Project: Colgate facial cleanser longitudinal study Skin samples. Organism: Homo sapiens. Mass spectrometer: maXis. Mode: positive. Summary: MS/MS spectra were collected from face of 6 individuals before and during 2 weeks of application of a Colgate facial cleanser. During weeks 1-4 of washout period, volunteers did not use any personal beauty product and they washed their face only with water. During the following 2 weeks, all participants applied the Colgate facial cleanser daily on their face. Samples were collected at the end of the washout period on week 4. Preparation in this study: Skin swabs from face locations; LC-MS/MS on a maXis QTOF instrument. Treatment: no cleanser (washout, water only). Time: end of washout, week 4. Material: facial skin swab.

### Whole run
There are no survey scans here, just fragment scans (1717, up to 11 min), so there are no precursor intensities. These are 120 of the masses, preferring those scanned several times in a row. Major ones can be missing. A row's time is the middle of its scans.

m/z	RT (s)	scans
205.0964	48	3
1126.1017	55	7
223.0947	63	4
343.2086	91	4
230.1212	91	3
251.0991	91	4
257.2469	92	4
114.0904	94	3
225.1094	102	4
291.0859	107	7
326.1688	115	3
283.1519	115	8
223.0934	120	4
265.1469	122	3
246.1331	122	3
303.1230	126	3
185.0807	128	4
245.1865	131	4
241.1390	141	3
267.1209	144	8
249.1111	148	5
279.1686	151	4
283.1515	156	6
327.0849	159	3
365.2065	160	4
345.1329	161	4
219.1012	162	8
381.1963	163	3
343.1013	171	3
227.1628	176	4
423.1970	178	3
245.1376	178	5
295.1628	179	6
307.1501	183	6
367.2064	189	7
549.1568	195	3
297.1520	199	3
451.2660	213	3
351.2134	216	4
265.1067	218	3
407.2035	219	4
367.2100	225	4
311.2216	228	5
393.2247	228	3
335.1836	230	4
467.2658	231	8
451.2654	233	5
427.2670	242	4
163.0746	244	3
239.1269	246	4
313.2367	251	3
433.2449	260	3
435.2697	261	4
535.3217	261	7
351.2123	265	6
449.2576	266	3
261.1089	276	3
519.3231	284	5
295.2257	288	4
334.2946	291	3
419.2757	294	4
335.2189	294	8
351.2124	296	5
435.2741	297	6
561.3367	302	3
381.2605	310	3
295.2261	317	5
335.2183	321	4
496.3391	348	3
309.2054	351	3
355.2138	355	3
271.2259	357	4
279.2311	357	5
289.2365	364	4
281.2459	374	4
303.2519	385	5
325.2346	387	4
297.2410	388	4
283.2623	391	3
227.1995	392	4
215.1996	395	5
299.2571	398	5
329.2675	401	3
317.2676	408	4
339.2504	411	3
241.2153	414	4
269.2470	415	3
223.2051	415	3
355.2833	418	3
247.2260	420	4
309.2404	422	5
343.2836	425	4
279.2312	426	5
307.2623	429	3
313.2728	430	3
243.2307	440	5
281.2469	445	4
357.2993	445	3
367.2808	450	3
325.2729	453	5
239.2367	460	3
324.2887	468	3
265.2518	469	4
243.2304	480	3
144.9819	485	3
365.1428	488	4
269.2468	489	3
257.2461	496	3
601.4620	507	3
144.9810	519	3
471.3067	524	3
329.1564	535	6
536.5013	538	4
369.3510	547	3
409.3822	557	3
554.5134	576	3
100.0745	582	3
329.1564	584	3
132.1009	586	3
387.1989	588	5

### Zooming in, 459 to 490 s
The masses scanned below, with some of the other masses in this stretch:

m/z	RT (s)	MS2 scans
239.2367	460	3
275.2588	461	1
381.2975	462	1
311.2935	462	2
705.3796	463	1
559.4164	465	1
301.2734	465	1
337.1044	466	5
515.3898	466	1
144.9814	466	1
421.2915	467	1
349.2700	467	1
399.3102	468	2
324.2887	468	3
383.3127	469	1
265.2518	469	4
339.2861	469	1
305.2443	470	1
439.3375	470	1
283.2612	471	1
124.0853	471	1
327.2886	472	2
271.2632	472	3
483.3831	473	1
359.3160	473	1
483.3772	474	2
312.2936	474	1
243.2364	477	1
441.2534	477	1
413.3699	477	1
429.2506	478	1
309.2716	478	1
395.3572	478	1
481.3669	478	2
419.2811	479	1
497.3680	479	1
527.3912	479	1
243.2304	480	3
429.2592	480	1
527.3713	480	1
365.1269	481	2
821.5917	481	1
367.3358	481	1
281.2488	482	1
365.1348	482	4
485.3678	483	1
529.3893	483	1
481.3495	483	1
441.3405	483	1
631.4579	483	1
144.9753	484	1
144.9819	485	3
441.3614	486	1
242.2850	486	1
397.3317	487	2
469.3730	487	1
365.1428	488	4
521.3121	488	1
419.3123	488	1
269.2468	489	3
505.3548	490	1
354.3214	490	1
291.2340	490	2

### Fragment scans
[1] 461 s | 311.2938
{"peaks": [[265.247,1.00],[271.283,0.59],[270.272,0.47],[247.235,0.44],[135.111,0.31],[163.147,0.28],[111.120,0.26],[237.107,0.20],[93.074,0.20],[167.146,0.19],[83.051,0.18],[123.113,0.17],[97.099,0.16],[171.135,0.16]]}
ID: Unknown.

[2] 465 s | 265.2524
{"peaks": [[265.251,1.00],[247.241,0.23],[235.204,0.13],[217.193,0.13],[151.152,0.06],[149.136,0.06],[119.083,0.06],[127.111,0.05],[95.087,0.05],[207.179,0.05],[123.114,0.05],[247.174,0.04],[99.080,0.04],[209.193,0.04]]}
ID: Likely formula C18H32O ([M+H]+, ion C18H33O+). Confidence 0.82.
Fragment ions:
  m/z 265.251 precursor
  m/z 247.241 C18H31+ (H2O lost)
  m/z 235.204 C16H27O+ (C2H6 lost)
  m/z 217.193 C16H25+
  m/z 127.111 C8H15O+
  m/z 99.080 C6H11O+

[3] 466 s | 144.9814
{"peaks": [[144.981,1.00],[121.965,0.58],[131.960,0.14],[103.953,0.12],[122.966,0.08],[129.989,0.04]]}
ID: Likely inorganic or metal-containing ion. Confidence 0.80.

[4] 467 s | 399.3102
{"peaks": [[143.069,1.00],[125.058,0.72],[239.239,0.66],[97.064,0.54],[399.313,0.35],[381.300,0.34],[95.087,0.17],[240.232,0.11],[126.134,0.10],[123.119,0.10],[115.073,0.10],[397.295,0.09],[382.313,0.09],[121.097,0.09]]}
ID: Ion formula probably C23H43O5+. A better scan would help confirm this. Confidence 0.87.
Fragment ions:
  m/z 399.313 precursor
  m/z 381.300 C23H41O4+ (H2O lost)
  m/z 143.069 C7H11O3+
  m/z 125.058 C7H9O2+
  m/z 97.064 C6H9O+

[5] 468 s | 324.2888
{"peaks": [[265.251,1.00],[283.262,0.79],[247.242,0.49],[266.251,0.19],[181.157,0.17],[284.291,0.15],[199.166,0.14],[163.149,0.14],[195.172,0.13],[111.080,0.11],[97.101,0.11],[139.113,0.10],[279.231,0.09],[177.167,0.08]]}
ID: Ion formula probably C20H38NO2+. Confidence 0.64.
Fragment ions:
  m/z 283.262 C18H35O2+ (C2H3N lost)
  m/z 279.231 C18H31O2+ (C2H7N lost)
  m/z 265.251 C18H33O+ (C2H5NO lost)
  m/z 247.242 C18H31+ (C2H7NO2 lost)
  m/z 181.157 C12H21O+
  m/z 163.149 C12H19+
  m/z 111.080 C7H11O+
  m/z 97.101 C7H13+

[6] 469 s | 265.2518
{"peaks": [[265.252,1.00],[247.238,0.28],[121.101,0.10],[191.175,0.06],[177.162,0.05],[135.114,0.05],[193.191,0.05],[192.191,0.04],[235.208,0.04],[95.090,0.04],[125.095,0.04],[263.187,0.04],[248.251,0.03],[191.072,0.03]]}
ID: Likely formula C18H32O ([M+H]+, ion C18H33O+).

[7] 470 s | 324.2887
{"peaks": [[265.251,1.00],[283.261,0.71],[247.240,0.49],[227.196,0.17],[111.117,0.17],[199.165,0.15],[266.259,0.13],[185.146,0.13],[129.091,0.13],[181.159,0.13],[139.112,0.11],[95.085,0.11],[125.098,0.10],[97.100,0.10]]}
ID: Ion formula probably C20H38NO2+. Confidence 0.64.
Fragment ions:
  m/z 283.261 C18H35O2+ (C2H3N lost)
  m/z 265.251 C18H33O+ (C2H5NO lost)
  m/z 247.240 C18H31+ (C2H7NO2 lost)
  m/z 181.159 C12H21O+
  m/z 139.112 C9H15O+
  m/z 129.091 C7H13O2+
  m/z 111.117 C8H15+
  m/z 97.100 C7H13+
  m/z 95.085 C7H11+

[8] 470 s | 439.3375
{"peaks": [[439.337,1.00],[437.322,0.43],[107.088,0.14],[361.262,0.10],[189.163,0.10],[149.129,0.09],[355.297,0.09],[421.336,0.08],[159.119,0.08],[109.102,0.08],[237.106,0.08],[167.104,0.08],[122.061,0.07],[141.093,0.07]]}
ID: Ion formula probably C24H48NaO5+. Another ion of the same compound would help confirm this.

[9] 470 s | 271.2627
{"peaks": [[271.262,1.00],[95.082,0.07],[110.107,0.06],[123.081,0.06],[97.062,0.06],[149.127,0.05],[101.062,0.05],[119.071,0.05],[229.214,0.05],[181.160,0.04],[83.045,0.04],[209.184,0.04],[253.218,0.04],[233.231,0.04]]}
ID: Likely formula C17H34O2 ([M+H]+, ion C17H35O2+).

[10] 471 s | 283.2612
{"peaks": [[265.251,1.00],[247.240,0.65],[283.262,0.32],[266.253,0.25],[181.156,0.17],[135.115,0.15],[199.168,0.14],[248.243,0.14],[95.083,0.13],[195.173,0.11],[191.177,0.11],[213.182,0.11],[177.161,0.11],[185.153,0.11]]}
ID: A weak lead: FA 18:1, C18H34O2, [M+H]+. Confidence 0.50.
Fragment ions:
  m/z 283.262 precursor
  m/z 265.251 C18H33O+ (H2O lost)
  m/z 247.240 C18H31+ (2 H2O lost)
  m/z 199.168 C12H23O2+ (C6H12 lost)
  m/z 195.173 C13H23O+ (C5H12O lost)
  m/z 185.153 C11H21O2+ (C7H14 lost)
  m/z 181.156 C12H21O+

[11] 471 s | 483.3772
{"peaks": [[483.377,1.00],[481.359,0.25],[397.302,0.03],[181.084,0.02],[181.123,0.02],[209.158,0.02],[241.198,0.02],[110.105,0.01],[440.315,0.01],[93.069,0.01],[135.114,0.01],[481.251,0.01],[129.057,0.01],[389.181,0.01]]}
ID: Ion formula probably C30H52NaO3+. A better scan would help confirm this.

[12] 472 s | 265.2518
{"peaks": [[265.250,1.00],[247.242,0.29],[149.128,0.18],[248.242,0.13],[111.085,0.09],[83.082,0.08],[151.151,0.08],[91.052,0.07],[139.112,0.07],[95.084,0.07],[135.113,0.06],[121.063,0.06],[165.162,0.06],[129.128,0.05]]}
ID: Elutes with scan 10, and together they fit one molecule, C18H34O2, as [M+H]+ there and [M+H-H2O]+ here. So this ion is probably C18H33O+.

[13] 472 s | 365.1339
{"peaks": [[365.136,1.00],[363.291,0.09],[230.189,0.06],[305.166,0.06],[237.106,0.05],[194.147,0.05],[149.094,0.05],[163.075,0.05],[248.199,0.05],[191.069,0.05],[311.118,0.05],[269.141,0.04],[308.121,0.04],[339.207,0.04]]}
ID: Ion formula probably C20H22NaO5+. A better scan would help confirm this.

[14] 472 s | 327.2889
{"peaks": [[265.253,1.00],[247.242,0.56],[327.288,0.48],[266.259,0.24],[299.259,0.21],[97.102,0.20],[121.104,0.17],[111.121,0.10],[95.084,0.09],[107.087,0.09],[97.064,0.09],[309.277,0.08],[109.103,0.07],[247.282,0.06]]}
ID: A weak lead: FA 18:1 ester of ethylene glycol, C20H38O3, [M+H]+. Confidence 0.55.
Fragment ions:
  m/z 327.288 precursor
  m/z 309.277 C20H37O2+ (H2O lost)
  m/z 299.259 C18H35O3+ (C2H4 lost)
  m/z 265.253 C18H33O+ (C2H6O2 lost)
  m/z 247.242 C18H31+
  m/z 97.064 C6H9O+
  m/z 95.084 C7H11+

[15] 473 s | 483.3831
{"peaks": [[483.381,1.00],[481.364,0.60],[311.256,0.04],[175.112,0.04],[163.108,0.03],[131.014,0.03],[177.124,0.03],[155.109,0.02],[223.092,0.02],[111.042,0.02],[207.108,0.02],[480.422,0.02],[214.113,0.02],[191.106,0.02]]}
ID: Ion formula probably C30H52NaO3+. A better scan would help confirm this.

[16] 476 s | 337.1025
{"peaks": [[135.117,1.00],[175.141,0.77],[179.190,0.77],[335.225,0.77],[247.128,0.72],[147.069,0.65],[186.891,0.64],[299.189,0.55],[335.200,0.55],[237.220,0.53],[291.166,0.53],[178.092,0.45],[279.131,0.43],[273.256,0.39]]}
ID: Ion formula probably C18H18NaO5+. A better scan would help confirm this.

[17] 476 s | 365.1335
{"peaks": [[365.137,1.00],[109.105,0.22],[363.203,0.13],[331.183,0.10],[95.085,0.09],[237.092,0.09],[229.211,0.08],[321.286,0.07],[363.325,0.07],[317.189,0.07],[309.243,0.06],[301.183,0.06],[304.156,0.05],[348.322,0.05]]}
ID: Ion formula probably C20H22NaO5+. A better scan would help confirm this.

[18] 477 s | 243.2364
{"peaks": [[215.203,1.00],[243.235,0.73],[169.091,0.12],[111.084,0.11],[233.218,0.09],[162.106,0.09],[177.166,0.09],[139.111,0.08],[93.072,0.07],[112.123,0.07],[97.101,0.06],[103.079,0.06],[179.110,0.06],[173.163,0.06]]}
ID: Neutral losses: C2H4 to 215.203.

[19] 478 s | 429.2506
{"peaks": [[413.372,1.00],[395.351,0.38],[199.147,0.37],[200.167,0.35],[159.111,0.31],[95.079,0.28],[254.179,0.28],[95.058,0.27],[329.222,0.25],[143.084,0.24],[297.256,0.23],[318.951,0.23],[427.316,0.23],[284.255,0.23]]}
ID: Unassigned.

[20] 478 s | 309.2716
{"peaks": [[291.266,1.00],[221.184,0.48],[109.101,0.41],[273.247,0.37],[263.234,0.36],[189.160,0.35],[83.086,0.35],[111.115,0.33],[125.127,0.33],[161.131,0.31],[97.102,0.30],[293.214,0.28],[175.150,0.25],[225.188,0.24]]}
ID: Low-mass fragments fit 109.101 C8H13+, 97.102 C7H13+, 83.086 C6H11+.

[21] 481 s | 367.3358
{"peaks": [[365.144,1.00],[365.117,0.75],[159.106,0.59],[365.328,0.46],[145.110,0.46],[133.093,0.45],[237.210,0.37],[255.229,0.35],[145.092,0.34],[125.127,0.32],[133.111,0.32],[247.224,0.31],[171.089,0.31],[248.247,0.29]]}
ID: Ion formula probably C27H43+. A better scan would help confirm this. Some main peaks are unassigned, so the spectrum may be mixed.

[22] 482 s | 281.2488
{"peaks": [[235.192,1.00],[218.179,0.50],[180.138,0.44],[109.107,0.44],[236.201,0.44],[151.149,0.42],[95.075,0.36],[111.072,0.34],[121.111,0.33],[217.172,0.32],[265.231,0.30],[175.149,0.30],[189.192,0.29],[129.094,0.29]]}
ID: Composition C18H33O2+; not identified further. A better scan would help confirm this. Some main peaks are unassigned, so the spectrum may be mixed.

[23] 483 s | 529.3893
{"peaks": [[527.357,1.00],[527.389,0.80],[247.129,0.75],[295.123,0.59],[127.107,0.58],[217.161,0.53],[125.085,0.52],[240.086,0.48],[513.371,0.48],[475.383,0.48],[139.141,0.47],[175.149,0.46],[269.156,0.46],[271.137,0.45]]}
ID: Ion formula probably C33H53O5+. A better scan would help confirm this.

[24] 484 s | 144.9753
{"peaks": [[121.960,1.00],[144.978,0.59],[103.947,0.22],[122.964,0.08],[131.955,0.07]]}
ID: Likely inorganic or metal-containing ion. Confidence 0.80.

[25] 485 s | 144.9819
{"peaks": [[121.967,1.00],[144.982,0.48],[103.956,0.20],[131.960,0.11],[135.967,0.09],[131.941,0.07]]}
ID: Ion formula probably C5H2N2NaS+. A better scan would help confirm this. Some main peaks are unassigned, so the spectrum may be mixed.

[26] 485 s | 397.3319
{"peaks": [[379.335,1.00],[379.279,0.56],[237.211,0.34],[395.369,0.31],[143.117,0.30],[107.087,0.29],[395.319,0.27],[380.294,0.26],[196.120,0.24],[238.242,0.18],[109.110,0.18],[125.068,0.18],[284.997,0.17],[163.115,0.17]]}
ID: Ion formula probably C24H45O4+. A better scan would help confirm this.

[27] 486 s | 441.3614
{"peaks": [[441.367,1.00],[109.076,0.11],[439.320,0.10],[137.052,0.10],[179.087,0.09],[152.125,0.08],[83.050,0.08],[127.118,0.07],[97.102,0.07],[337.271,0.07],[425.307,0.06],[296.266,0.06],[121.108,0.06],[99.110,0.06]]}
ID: Low-mass fragments fit 109.076 C6H9N2+, 97.102 C7H13+, 83.050 C5H7O+.

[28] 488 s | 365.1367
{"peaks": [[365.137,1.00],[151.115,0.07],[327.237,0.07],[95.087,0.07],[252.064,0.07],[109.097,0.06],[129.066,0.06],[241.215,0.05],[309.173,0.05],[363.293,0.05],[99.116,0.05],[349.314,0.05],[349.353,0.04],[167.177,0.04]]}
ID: Ion formula probably C20H22NaO5+. A better scan would help confirm this.

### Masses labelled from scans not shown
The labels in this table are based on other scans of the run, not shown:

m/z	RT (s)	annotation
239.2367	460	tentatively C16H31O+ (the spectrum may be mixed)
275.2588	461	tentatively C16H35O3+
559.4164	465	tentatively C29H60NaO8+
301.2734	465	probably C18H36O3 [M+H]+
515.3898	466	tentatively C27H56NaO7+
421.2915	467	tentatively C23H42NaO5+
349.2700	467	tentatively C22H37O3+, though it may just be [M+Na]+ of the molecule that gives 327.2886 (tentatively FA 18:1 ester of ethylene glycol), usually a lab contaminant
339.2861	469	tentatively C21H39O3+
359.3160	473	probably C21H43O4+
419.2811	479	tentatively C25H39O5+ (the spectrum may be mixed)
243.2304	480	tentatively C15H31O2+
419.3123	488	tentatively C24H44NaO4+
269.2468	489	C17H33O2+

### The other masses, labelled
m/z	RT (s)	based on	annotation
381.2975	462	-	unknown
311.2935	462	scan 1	unknown
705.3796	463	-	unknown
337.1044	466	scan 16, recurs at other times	tentatively C18H18NaO5+ (perhaps background, or a peak's tail)
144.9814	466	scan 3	probably an inorganic or metal-containing ion
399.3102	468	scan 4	tentatively C23H43O5+
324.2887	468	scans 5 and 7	tentatively C20H38NO2+
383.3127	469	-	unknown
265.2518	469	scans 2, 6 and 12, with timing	probably [M+H-H2O]+ of the molecule that gives 283.2612 (tentatively FA 18:1)
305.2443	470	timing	probably [M+Na]+ of the molecule that gives 283.2612 (tentatively FA 18:1)
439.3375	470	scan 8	tentatively C24H48NaO5+
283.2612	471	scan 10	tentatively FA 18:1, C18H34O2 [M+H]+
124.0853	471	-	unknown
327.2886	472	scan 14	tentatively FA 18:1 ester of ethylene glycol, C20H38O3 [M+H]+, usually a lab contaminant
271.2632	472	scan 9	probably C17H34O2 [M+H]+
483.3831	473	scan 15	tentatively C30H52NaO3+
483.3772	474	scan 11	tentatively C30H52NaO3+
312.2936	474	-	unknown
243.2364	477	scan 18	unknown
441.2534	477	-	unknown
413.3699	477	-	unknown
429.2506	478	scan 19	unknown
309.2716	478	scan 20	unknown
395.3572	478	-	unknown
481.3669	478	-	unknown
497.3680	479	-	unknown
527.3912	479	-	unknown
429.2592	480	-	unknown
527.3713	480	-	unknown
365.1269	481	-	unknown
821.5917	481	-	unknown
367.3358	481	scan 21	tentatively C27H43+ (the spectrum may be mixed)
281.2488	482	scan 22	probably C18H33O2+ (the spectrum may be mixed)
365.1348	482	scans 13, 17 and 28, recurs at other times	tentatively C20H22NaO5+ (perhaps background, or a peak's tail)
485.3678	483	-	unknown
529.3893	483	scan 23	tentatively C33H53O5+
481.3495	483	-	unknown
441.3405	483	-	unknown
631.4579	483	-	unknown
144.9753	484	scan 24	probably an inorganic or metal-containing ion
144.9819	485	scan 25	tentatively C5H2N2NaS+ (the spectrum may be mixed)
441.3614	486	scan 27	unknown
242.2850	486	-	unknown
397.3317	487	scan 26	tentatively C24H45O4+
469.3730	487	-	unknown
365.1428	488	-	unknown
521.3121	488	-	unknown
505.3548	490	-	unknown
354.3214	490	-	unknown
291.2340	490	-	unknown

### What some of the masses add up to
- At 471 s, 3 masses probably come from one molecule, tentatively FA 18:1 (C18H34O2): 283.2612 [M+H]+, 305.2443 [M+Na]+ and 265.2518 [M+H-H2O]+.